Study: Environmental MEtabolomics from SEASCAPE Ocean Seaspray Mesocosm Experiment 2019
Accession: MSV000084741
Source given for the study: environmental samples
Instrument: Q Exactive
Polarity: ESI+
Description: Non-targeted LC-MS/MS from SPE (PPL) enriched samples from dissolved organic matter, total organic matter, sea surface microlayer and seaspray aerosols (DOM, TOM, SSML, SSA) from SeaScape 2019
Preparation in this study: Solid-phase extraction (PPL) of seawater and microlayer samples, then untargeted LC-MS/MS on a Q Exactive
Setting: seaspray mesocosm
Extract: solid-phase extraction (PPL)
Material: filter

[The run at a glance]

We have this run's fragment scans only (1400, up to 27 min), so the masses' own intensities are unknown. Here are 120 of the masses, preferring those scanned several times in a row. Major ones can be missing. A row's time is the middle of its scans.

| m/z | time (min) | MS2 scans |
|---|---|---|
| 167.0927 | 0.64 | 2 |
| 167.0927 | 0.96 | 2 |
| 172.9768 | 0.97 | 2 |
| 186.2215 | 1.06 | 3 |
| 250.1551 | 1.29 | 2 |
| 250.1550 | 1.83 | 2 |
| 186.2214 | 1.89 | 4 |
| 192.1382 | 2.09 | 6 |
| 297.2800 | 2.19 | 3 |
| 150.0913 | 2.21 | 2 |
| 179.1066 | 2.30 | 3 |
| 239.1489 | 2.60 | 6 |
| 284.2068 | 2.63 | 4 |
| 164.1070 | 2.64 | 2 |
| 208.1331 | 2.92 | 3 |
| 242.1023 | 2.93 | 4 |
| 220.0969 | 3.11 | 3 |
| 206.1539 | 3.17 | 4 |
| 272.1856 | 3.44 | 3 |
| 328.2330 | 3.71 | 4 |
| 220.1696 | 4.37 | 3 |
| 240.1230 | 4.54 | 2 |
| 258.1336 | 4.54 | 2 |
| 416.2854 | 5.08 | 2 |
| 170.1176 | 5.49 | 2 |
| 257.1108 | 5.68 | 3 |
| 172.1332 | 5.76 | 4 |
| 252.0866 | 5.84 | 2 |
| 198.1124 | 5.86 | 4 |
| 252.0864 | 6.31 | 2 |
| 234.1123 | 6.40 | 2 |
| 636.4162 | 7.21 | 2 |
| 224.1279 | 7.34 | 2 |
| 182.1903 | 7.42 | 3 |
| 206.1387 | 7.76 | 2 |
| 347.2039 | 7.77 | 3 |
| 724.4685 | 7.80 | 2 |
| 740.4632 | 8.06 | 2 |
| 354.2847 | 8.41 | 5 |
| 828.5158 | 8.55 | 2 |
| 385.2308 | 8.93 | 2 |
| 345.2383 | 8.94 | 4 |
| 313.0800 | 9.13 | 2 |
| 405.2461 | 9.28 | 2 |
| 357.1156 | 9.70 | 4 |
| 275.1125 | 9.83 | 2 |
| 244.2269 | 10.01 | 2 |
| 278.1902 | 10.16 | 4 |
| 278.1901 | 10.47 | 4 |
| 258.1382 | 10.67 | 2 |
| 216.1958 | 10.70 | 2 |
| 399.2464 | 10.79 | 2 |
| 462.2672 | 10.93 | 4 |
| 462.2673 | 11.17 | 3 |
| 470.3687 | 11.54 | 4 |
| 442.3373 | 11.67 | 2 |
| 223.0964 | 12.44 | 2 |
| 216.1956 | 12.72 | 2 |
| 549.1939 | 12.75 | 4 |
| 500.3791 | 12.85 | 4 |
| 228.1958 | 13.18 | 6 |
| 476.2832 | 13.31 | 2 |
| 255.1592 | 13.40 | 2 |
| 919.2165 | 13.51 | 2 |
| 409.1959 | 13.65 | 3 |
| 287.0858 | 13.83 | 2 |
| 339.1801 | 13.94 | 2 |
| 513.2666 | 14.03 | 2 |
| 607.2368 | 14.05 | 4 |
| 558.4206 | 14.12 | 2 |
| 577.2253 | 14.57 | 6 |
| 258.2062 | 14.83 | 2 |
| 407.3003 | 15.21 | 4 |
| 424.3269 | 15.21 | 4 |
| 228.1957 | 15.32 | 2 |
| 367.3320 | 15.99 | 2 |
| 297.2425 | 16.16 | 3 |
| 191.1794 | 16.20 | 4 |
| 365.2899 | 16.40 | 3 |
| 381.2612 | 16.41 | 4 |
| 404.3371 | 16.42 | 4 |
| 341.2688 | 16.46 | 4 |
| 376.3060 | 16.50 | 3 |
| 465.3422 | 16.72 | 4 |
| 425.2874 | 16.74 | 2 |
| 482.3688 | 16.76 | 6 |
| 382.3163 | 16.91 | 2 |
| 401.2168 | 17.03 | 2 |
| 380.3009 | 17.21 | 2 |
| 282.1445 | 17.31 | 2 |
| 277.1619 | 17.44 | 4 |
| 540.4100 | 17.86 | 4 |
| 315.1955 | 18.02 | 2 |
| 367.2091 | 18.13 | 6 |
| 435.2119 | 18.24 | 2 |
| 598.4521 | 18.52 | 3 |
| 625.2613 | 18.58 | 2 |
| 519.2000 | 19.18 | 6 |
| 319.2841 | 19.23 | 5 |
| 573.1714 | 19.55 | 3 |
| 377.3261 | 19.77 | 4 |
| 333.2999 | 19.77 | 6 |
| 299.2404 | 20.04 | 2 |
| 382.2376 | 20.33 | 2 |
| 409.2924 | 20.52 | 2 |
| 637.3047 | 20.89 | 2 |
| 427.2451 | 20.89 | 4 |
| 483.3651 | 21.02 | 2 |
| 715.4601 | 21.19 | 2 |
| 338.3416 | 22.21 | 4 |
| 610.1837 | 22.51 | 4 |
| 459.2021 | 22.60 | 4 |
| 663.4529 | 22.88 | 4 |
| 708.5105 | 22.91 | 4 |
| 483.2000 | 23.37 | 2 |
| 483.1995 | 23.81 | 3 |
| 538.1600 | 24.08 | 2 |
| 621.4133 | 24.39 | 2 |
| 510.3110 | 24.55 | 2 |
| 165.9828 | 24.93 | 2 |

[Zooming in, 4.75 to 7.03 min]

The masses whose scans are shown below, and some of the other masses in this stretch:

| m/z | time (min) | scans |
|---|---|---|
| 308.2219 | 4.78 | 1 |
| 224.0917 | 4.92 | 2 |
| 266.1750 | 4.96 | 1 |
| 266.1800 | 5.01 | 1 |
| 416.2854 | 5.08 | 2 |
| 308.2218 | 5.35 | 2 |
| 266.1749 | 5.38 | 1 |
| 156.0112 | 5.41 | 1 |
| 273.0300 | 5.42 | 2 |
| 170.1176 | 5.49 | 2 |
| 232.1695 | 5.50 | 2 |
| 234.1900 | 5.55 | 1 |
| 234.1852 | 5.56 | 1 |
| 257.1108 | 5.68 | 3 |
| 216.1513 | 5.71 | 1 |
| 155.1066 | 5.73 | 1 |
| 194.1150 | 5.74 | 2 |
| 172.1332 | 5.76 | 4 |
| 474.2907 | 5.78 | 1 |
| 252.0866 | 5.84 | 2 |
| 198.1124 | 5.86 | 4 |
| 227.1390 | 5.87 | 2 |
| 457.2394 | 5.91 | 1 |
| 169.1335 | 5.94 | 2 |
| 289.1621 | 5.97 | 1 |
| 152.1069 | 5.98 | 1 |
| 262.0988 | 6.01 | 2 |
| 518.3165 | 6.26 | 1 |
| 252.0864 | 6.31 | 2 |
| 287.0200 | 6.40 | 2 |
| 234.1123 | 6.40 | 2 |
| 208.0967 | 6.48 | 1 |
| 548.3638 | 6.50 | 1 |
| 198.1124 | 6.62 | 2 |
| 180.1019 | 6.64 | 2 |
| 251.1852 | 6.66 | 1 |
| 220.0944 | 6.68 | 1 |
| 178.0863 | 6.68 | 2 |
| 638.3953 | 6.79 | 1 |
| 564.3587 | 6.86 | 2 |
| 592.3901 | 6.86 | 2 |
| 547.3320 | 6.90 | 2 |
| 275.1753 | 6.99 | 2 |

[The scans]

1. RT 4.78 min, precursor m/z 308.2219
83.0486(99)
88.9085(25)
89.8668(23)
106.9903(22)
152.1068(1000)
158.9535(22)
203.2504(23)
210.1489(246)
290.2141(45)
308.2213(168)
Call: Likely formula C18H29NO3 ([M+H]+, ion C18H30NO3+). Confidence 0.75.
Fragment ions: 308.2213 C18H30NO3+ precursor; 210.1489 C12H20NO2+ (C6H10O lost); 152.1068 C9H14NO+; 83.0486 C5H7O+

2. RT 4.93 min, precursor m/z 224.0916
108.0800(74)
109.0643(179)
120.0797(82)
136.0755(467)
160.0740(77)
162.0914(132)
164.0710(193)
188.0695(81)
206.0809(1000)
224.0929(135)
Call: Composition C11H14NO4+; not identified further. Confidence 0.99.
Fragment ions: 224.0929 C11H14NO4+ precursor; 206.0809 C11H12NO3+ (H2O lost); 188.0695 C11H10NO2+ (2 H2O lost); 164.0710 C9H10NO2+ (C2H4O2 lost); 162.0914 C10H12NO+ (CH2O3 lost); 136.0755 C8H10NO+ (C3H4O3 lost); 120.0797 C8H10N+; 109.0643 C7H9O+; 108.0800 C7H10N+

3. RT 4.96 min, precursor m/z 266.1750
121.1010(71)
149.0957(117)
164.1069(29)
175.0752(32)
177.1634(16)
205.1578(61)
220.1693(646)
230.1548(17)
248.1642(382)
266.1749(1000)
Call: Likely formula C15H23NO3 ([M+H]+, ion C15H24NO3+). Confidence 0.74.
Chance of each structure for C15H23NO3 [M+H]+: 0.08 CC1=C(C(=O)NCC(C)C)C2(CCCCC2)OC1=O (in silico); 0.06 CCCCNC(=O)C1=C(C)C(=O)OC12CCCCC2; 0.05 CCC(C)C1NC(=O)C(=C(O)C2CCCCC2)C1=O; 0.05 CCC(C)NC(=O)C1=C(C)C(=O)OC12CCCCC2; 0.76 something else
Fragment ions: 266.1749 C15H24NO3+ precursor; 248.1642 C15H22NO2+ (H2O lost); 220.1693 C14H22NO+ (CH2O2 lost); 205.1578 C14H21O+ (CH3NO2 lost); 164.1069 C10H14NO+; 149.0957 C10H13O+; 121.1010 C9H13+

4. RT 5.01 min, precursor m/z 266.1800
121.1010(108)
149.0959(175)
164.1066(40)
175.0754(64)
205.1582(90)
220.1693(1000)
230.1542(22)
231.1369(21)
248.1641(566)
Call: No confident match or formula.

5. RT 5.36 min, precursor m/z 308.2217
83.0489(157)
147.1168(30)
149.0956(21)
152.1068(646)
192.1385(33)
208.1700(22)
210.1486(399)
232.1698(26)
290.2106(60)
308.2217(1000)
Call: Composition C18H30NO3+; not identified further. Confidence 1.00.
Fragment ions: 308.2217 C18H30NO3+ precursor; 290.2106 C18H28NO2+ (H2O lost); 232.1698 C15H22NO+ (C3H8O2 lost); 210.1486 C12H20NO2+ (C6H10O lost); 192.1385 C12H18NO+; 152.1068 C9H14NO+; 147.1168 C11H15+; 83.0489 C5H7O+

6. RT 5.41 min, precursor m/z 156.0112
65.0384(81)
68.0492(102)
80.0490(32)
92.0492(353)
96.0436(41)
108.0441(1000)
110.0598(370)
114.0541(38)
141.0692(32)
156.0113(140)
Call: C6H7NO3S, seen as [M+H-H2O]+; assigned to Sulfanilic acid, Nc1ccc(S(=O)(=O)O)cc1. Confidence 0.98.
Chance of each structure for C6H7NO3S [M+H-H2O]+: 0.98 Sulfanilic acid, Nc1ccc(S(=O)(=O)O)cc1; 0.02 something else
Fragment ions: 156.0113 C6H6NO2S+ precursor; 108.0441 C6H6NO+ (OS lost); 96.0436 C5H6NO+ (COS lost); 92.0492 C6H6N+ from *c1ccc(N)cc1; 68.0492 C4H6N+ (C2O2S lost); 65.0384 C5H5+ (CHNO2S lost)

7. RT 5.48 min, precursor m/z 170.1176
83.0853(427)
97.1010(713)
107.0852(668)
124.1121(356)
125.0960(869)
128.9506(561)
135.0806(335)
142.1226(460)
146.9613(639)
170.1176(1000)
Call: Composition C9H16NO2+; not identified further. Confidence 1.00.
Chance of each structure for C9H17NO3 [M+H-H2O]+: 0.10 9-amino-9-oxononanoic acid, NC(=O)CCCCCCCC(=O)O; 0.90 something else
Fragment ions: 170.1176 C9H16NO2+ precursor; 142.1226 C8H16NO+ (CO lost); 135.0806 C9H11O+ (H2O + NH3 lost); 125.0960 C8H13O+ (CH3NO lost); 124.1121 C8H14N+ (CH2O2 lost); 107.0852 C8H11+ (CH5NO2 lost); 97.1010 C7H13+ (C2H3NO2 lost); 83.0853 C6H11+ (C3H5NO2 lost)

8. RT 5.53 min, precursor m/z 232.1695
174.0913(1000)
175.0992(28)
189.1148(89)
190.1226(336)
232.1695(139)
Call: Likely formula C15H21NO ([M+H]+, ion C15H22NO+). Confidence 0.85.
Fragment ions: 232.1695 C15H22NO+ precursor; 190.1226 C12H16NO+ (C3H6 lost); 174.0913 C11H12NO+ (C4H10 lost)

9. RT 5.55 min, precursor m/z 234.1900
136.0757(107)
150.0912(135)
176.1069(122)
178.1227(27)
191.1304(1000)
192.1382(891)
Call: No annotation.

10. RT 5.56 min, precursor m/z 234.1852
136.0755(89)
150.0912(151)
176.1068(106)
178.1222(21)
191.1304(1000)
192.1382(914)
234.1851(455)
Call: Likely formula C15H23NO ([M+H]+, ion C15H24NO+). Confidence 0.98.
Fragment ions: 234.1851 C15H24NO+ precursor; 192.1382 C12H18NO+ (C3H6 lost); 191.1304 C12H17NO+•; 176.1068 C11H14NO+ (C4H10 lost); 150.0912 C9H12NO+ (C6H12 lost); 136.0755 C8H10NO+ (C7H14 lost)

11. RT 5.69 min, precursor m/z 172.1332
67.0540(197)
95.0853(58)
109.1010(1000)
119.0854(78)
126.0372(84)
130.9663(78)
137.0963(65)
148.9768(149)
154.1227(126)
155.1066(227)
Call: Composition C9H18NO2+; not identified further. Confidence 1.00.
Fragment ions: 155.1066 C9H15O2+ (NH3 lost); 154.1227 C9H16NO+ (H2O lost); 137.0963 C9H13O+ (H2O + NH3 lost); 119.0854 C9H11+ (2 H2O + NH3 lost); 109.1010 C8H13+ (CH5NO2 lost); 95.0853 C7H11+ (C2H7NO2 lost); 67.0540 C5H7+

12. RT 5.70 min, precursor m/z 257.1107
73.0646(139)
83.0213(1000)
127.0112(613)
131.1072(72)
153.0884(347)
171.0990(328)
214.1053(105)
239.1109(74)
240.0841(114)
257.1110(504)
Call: Likely formula C9H18N2O5 ([M+Na]+, ion C9H18N2NaO5+). Confidence 0.96. Likely class: Carboxylic acids and derivatives.
Fragment ions: 257.1110 C9H18N2NaO5+ precursor; 240.0841 C9H15NNaO5+ (NH3 lost); 214.1053 C8H17NNaO4+ (HNCO lost); 171.0990 C7H16NaO3+ (C2H2N2O2 lost); 153.0884 C7H14NaO2+; 131.1072 C7H15O2+; 127.0112 C2H4N2NaO3+; 73.0646 C4H9O+

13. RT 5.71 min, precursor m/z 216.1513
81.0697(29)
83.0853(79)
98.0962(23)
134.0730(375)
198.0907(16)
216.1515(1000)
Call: Likely formula C12H22ClN ([M+H]+, ion C12H23ClN+). Confidence 0.99.
Chance of each structure for C12H22ClN [M+H]+: 0.36 2-chloro-N-cyclohexylcyclohexan-1-amine, ClC1CCCCC1NC1CCCCC1; 0.06 4-chloro-N-cyclohexylcyclohexan-1-amine, ClC1CCC(NC2CCCCC2)CC1; 0.05 N-[(3-chlorocyclopentyl)methyl]cyclohexanamine, ClC1CCC(CNC2CCCCC2)C1; 0.04 N-[(2-chlorocyclopentyl)methyl]cyclohexanamine, ClC1CCCC1CNC1CCCCC1; 0.49 something else
Fragment ions: 216.1515 C12H23ClN+ precursor; 134.0730 C6H13ClN+ (C6H10 lost); 98.0962 C6H12N+; 83.0853 C6H11+; 81.0697 C6H9+

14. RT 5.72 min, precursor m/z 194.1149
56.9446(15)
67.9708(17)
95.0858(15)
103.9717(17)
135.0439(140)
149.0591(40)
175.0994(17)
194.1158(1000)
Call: Composition C9H17NNaO2+; not identified further. This ion alone may not settle the call.

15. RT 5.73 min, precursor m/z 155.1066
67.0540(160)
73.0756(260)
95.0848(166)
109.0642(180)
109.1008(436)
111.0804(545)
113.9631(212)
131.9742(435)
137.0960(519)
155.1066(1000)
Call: Composition C9H15O2+; not identified further. Confidence 1.00.
Fragment ions: 155.1066 C9H15O2+ precursor; 137.0960 C9H13O+ (H2O lost); 111.0804 C7H11O+ (C2H4O lost); 109.1008 C8H13+ (CH2O2 lost); 109.0642 C7H9O+ (C2H6O lost); 95.0848 C7H11+ (C2H4O2 lost); 67.0540 C5H7+ (C4H8O2 lost)

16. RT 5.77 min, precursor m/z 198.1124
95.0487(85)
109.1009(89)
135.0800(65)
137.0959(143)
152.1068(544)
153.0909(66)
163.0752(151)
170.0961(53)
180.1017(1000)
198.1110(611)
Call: Likely formula C10H15NO3 ([M+H]+, ion C10H16NO3+). Confidence 0.75.
Fragment ions: 198.1110 C10H16NO3+ precursor; 180.1017 C10H14NO2+ (H2O lost); 163.0752 C10H11O2+ (H2O + NH3 lost); 153.0909 C9H13O2+ (CH3NO lost); 152.1068 C9H14NO+ (CH2O2 lost); 137.0959 C9H13O+ (CH3NO2 lost); 135.0800 C9H11O+ (CH5NO2 lost); 109.1009 C8H13+ (C2H3NO3 lost); 95.0487 C6H7O+

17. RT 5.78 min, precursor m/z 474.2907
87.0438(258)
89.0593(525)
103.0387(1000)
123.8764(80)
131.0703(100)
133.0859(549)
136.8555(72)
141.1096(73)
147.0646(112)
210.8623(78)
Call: Likely formula C20H40O11 ([M+NH4]+, ion C20H44NO11+). Confidence 0.96.
Chance of each structure for C20H40O11 [M+NH4]+: 0.13 CCOC(=O)COCCOCCOCCOCCOCCOCCOCCOCCO (in silico); 0.06 COC(=O)CCOCCOCCOCCOCCOCCOCCOCCOCCO; 0.81 something else
Fragment ions: 147.0646 C6H11O4+; 133.0859 C6H13O3+; 131.0703 C6H11O3+; 103.0387 C4H7O3+; 89.0593 C4H9O2+; 87.0438 C4H7O2+

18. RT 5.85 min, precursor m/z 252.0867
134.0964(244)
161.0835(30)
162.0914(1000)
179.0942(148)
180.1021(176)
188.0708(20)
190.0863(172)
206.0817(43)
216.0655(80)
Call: Likely formula C12H13NO5 ([M+H]+, ion C12H14NO5+). Confidence 0.95.
Fragment ions: 216.0655 C12H10NO3+ (2 H2O lost); 206.0817 C11H12NO3+ (CH2O2 lost); 190.0863 C11H12NO2+ (CH2O3 lost); 180.1021 C10H14NO2+ (C2O3 lost); 179.0942 C10H13NO2+•; 162.0914 C10H12NO+ (C2H2O4 lost); 134.0964 C9H12N+

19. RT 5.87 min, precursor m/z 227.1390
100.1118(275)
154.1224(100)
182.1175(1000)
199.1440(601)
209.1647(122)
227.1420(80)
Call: Likely formula C11H18N2O3 ([M+H]+, ion C11H19N2O3+). Confidence 0.83.
Chance of each structure for C11H18N2O3 [M+H]+: 0.05 6,6-diethyl-3,3-dimethyl-1,4-diazepane-2,5,7-trione, CCC1(CC)C(=O)NC(=O)C(C)(C)NC1=O; 0.04 Penicillatide A, CC(C)CC(NC=O)C(=O)N1CCCC1=O; 0.03 cyclo(L-Leu-L-4-Hyp), CC(C)CC1NC(=O)C2CC(O)CN2C1=O; 0.03 pentobarbital, CCCC(C)C1(CC)C(=O)NC(=O)NC1=O; 0.85 something else
Fragment ions: 199.1440 C10H19N2O2+ (CO lost); 182.1175 C10H16NO2+ (CH3NO lost); 154.1224 C9H16NO+ (C2H3NO2 lost); 100.1118 C6H14N+

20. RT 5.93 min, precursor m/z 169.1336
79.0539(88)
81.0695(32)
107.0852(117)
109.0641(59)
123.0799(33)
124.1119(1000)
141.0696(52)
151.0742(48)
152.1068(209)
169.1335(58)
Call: Composition C9H17N2O+; not identified further. Confidence 1.00.
Fragment ions: 169.1335 C9H17N2O+ precursor; 152.1068 C9H14NO+ (NH3 lost); 124.1119 C8H14N+ (CH3NO lost); 109.0641 C7H9O+ (C2H8N2 lost); 107.0852 C8H11+ (CH6N2O lost); 79.0539 C6H7+ (C3H10N2O lost)

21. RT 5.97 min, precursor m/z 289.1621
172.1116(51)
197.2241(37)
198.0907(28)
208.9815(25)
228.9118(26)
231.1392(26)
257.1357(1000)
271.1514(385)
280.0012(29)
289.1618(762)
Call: Best ion formula, uncertain: C12H26NaO6+. Confidence 0.60.
Fragment ions: 289.1618 C12H26NaO6+ precursor; 271.1514 C12H24NaO5+ (H2O lost); 257.1357 C11H22NaO5+ (CH4O lost)

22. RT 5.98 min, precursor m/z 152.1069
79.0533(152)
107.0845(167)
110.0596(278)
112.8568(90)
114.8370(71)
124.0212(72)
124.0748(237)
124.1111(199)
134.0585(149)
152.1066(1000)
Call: Likely formula C9H13NO ([M+H]+, ion C9H14NO+). Confidence 0.77.
Fragment ions: 152.1066 C9H14NO+ precursor; 124.1111 C8H14N+ (CO lost); 124.0748 C7H10NO+ (C2H4 lost); 110.0596 C6H8NO+ (C3H6 lost); 107.0845 C8H11+ (CH3NO lost); 79.0533 C6H7+ (C3H7NO lost)

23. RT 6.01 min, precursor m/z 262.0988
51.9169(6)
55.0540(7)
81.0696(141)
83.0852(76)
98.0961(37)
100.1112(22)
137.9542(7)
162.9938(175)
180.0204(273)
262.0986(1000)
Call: Ranked ion formulas (unconfirmed): C15H17ClNO+ 0.79. If C15H17ClNO+: fragment formulas: 180.0204 C9H7ClNO+, 162.9938 C9H4ClO+, 98.0961 C6H12N+, 83.0852 C6H11+, 81.0696 C6H9+.

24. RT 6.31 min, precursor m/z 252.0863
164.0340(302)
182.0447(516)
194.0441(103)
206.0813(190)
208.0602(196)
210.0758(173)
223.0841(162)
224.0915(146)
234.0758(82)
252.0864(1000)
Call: Composition C12H14NO5+; not identified further. Confidence 1.00.
Fragment ions: 252.0864 C12H14NO5+ precursor; 234.0758 C12H12NO4+ (H2O lost); 224.0915 C11H14NO4+ (CO lost); 223.0841 C11H13NO4+•; 210.0758 C10H12NO4+ (C2H2O lost); 208.0602 C10H10NO4+ (C2H4O lost); 206.0813 C11H12NO3+ (CH2O2 lost); 194.0441 C9H8NO4+ (C3H6O lost); 182.0447 C8H8NO4+ (C4H6O lost); 164.0340 C8H6NO3+ (C4H8O2 lost)

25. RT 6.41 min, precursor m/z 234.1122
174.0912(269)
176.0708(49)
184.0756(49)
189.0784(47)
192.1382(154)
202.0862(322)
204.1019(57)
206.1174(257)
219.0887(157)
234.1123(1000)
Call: Composition C13H16NO3+; not identified further. Confidence 1.00.
Fragment ions: 234.1123 C13H16NO3+ precursor; 219.0887 C12H13NO3+•; 206.1174 C12H16NO2+ (CO lost); 204.1019 C12H14NO2+ (CH2O lost); 202.0862 C12H12NO2+ (CH4O lost); 189.0784 C11H11NO2+•; 184.0756 C12H10NO+; 176.0708 C10H10NO2+ (C3H6O lost); 174.0912 C11H12NO+ (C2H4O2 lost)

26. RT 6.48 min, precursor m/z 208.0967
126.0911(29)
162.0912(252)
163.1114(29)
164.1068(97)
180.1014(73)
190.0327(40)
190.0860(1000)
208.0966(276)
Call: Likely formula C11H13NO3 ([M+H]+, ion C11H14NO3+). Confidence 0.84.
Fragment ions: 208.0966 C11H14NO3+ precursor; 190.0860 C11H12NO2+ (H2O lost); 180.1014 C10H14NO2+ (CO lost); 164.1068 C10H14NO+ (CO2 lost); 162.0912 C10H12NO+ (CH2O2 lost)

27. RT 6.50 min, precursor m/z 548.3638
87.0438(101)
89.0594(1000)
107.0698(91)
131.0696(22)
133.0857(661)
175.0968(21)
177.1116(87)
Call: Likely formula C24H50O12 ([M+NH4]+, ion C24H54NO12+). Confidence 0.95. Likely class: Organooxygen compounds.
Chance of each structure for C24H50O12 [M+NH4]+: 0.13 CCOCCOCCOCCOCCOCCOCCOCCOCCOCCOCCOCCO (in silico); 0.87 something else
Fragment ions: 177.1116 C8H17O4+; 133.0857 C6H13O3+; 107.0698 C4H11O3+; 89.0594 C4H9O2+; 87.0438 C4H7O2+

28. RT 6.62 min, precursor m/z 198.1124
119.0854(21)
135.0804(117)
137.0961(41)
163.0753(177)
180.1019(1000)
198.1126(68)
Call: Likely formula C10H15NO3 ([M+H]+, ion C10H16NO3+). Confidence 0.77.
Fragment ions: 198.1126 C10H16NO3+ precursor; 180.1019 C10H14NO2+ (H2O lost); 163.0753 C10H11O2+ (H2O + NH3 lost); 137.0961 C9H13O+ (CH3NO2 lost); 135.0804 C9H11O+ (CH5NO2 lost)

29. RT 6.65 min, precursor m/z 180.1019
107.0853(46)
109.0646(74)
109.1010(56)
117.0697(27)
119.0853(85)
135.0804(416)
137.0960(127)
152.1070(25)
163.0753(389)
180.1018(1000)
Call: Appears at about the same time as scan 28, and the two masses fit one molecule, C10H15NO3, as [M+H]+ there and [M+H-H2O]+ here. That would make the ion C10H14NO2+.
Fragment ions: 180.1018 C10H14NO2+ precursor; 163.0753 C10H11O2+ (NH3 lost); 152.1070 C9H14NO+ (CO lost); 137.0960 C9H13O+ (HNCO lost); 135.0804 C9H11O+ (CH3NO lost); 119.0853 C9H11+ (CH3NO2 lost); 117.0697 C9H9+ (CH5NO2 lost); 109.1010 C8H13+ (C2HNO2 lost); 109.0646 C7H9O+ (C3H5NO lost); 107.0853 C8H11+ (C2H3NO2 lost)

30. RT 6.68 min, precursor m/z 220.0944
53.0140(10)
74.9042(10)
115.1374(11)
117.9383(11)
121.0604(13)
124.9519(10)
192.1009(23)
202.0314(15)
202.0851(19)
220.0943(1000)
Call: Appears at about the same time as scan 28, and together they fit one molecule, C10H15NO3, as [M+H]+ there and [M+Na]+ here. So this ion is probably C10H15NNaO3+.

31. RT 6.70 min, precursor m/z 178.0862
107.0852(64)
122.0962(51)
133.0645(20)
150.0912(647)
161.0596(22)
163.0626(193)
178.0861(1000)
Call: Likely formula C10H11NO2 ([M+H]+, ion C10H12NO2+). Confidence 0.78.
Fragment ions: 178.0861 C10H12NO2+ precursor; 163.0626 C9H9NO2+•; 150.0912 C9H12NO+ (CO lost); 122.0962 C8H12N+ (C2O2 lost); 107.0852 C8H11+ (C2HNO2 lost)

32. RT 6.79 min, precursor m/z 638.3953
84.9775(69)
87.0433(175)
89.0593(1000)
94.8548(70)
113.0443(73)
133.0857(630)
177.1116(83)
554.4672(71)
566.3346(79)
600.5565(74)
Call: [M+NH4]+ of C27H56O15; best candidate, uncertain: OCCOCCOCCOCCOCCOCCOCCOCCOCCOCCOCCOCOCCOCCO. Confidence 0.56.
Chance of each structure for C27H56O15 [M+NH4]+: 0.56 OCCOCCOCCOCCOCCOCCOCCOCCOCCOCCOCCOCOCCOCCO; 0.09 COC(O)COCCOCCOCCOCCOCCOCCOCCOCCOCCOCCOCCOCCO; 0.35 something else
Fragment ions: 177.1116 C8H17O4+; 133.0857 C6H13O3+; 89.0593 C4H9O2+; 87.0433 C4H7O2+

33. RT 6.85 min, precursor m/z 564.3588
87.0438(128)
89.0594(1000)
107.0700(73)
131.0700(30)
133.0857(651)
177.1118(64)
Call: [M+NH4]+ of C24H50O13. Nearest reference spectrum dodecaethylene glycol, C(COCCO)OCCOCCOCCOCCOCCOCCOCCOCCOCCOCCO; the fit is partial, so an isomer is as likely.
Fragment ions: 177.1118 C8H17O4+; 133.0857 C6H13O3+; 131.0700 C6H11O3+; 89.0594 C4H9O2+; 87.0438 C4H7O2+

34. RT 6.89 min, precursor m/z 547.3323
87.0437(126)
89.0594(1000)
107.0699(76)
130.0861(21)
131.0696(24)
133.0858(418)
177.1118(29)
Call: Appears at about the same time as scan 33, and the two masses fit one molecule, C24H50O13, as [M+NH4]+ there and [M+H]+ here. [M+H]+ of C24H50O13, probably dodecaethylene glycol, OCCOCCOCCOCCOCCOCCOCCOCCOCCOCCOCCOCCO. Confidence 0.84. Likely class: Organooxygen compounds.
Chance of each structure for C24H50O13 [M+H]+: 0.84 dodecaethylene glycol, OCCOCCOCCOCCOCCOCCOCCOCCOCCOCCOCCOCCO; 0.16 something else
Fragment ions: 133.0858 C6H13O3+ from *CCOCCOCCO; 107.0699 C4H11O3+ from *OCCOCCO; 89.0594 C4H9O2+ from *CCOCCO; 87.0437 C4H7O2+

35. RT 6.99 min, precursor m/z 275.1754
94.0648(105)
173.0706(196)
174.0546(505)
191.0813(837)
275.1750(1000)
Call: Likely formula C16H22N2O2 ([M+H]+, ion C16H23N2O2+). Confidence 0.86.
Fragment ions: 275.1750 C16H23N2O2+ precursor; 191.0813 C10H11N2O2+ (C6H12 lost); 174.0546 C10H8NO2+; 173.0706 C10H9N2O+; 94.0648 C6H8N+

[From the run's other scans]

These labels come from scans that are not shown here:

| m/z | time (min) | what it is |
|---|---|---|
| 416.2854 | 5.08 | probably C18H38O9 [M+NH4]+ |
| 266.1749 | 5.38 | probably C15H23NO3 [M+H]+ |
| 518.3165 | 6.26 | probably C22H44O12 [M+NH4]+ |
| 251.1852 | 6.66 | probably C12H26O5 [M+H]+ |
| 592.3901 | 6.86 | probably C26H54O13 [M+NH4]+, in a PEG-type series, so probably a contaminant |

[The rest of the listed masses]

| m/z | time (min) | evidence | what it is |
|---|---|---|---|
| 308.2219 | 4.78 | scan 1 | probably C18H29NO3 [M+H]+ |
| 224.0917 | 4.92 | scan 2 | C11H14NO4+ |
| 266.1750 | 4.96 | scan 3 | probably C15H23NO3 [M+H]+ |
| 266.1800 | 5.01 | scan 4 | unassigned |
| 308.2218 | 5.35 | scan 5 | C18H30NO3+ |
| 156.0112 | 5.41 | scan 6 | Sulfanilic acid, C6H7NO3S [M+H-H2O]+, usually a lab contaminant |
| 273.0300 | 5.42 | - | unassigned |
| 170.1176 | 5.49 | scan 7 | C9H16NO2+ |
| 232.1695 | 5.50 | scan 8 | probably C15H21NO [M+H]+ |
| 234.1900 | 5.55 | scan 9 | unassigned |
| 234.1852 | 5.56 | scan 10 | probably C15H23NO [M+H]+ |
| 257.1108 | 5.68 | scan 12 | probably C9H18N2O5 [M+Na]+ |
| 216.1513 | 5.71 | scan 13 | probably C12H22ClN [M+H]+ |
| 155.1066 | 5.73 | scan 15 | C9H15O2+ |
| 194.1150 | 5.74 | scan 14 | probably C9H17NNaO2+ |
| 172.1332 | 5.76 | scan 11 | C9H18NO2+ |
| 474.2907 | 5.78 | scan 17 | probably C20H40O11 [M+NH4]+ |
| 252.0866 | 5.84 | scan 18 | probably C12H13NO5 [M+H]+ |
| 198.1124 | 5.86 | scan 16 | probably C10H15NO3 [M+H]+ |
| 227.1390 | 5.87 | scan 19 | probably C11H18N2O3 [M+H]+ |
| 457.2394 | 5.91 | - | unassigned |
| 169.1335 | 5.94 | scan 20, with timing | probably [M+NH4]+ of the molecule that gives 152.1069 (C9H13NO) |
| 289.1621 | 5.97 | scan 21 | tentatively C12H26NaO6+ |
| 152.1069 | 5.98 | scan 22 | probably C9H13NO [M+H]+ |
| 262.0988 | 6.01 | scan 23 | unassigned |
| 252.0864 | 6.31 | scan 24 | C12H14NO5+ |
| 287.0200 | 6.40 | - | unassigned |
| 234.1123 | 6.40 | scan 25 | C13H16NO3+ |
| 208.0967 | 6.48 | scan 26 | probably C11H13NO3 [M+H]+ |
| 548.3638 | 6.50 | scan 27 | probably C24H50O12 [M+NH4]+, in a PEG-type series, so probably a contaminant |
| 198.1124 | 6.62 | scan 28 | probably C10H15NO3 [M+H]+ |
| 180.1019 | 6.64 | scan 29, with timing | probably [M+H-H2O]+ of the molecule that gives 198.1124 (C10H15NO3) |
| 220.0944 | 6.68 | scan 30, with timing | probably [M+Na]+ of the molecule that gives 198.1124 (C10H15NO3) |
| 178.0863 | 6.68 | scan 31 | probably C10H11NO2 [M+H]+ |
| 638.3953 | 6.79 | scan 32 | tentatively OCCOCCOCCOCCOCCOCCOCCOCCOCCOCCOCCOCOCCOCCO, C27H56O15 [M+NH4]+, usually a lab contaminant |
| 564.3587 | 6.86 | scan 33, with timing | probably [M+NH4]+ of the molecule that gives 547.3320 (likely dodecaethylene glycol), usually a lab contaminant |
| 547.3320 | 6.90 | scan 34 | likely dodecaethylene glycol, C24H50O13 [M+H]+, usually a lab contaminant |
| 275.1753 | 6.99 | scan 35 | probably C16H22N2O2 [M+H]+ |

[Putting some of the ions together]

- At 5.98 min, 2 masses probably come from one molecule, C9H13NO: 152.1069 [M+H]+ and 169.1335 [M+NH4]+.
- At 6.62 min, 3 masses probably come from one molecule, C10H15NO3: 198.1124 [M+H]+, 220.0944 [M+Na]+ and 180.1019 [M+H-H2O]+.
- At 6.90 min, 2 masses probably come from one molecule, likely dodecaethylene glycol (C24H50O13), usually a lab contaminant: 547.3320 [M+H]+ and 564.3587 [M+NH4]+.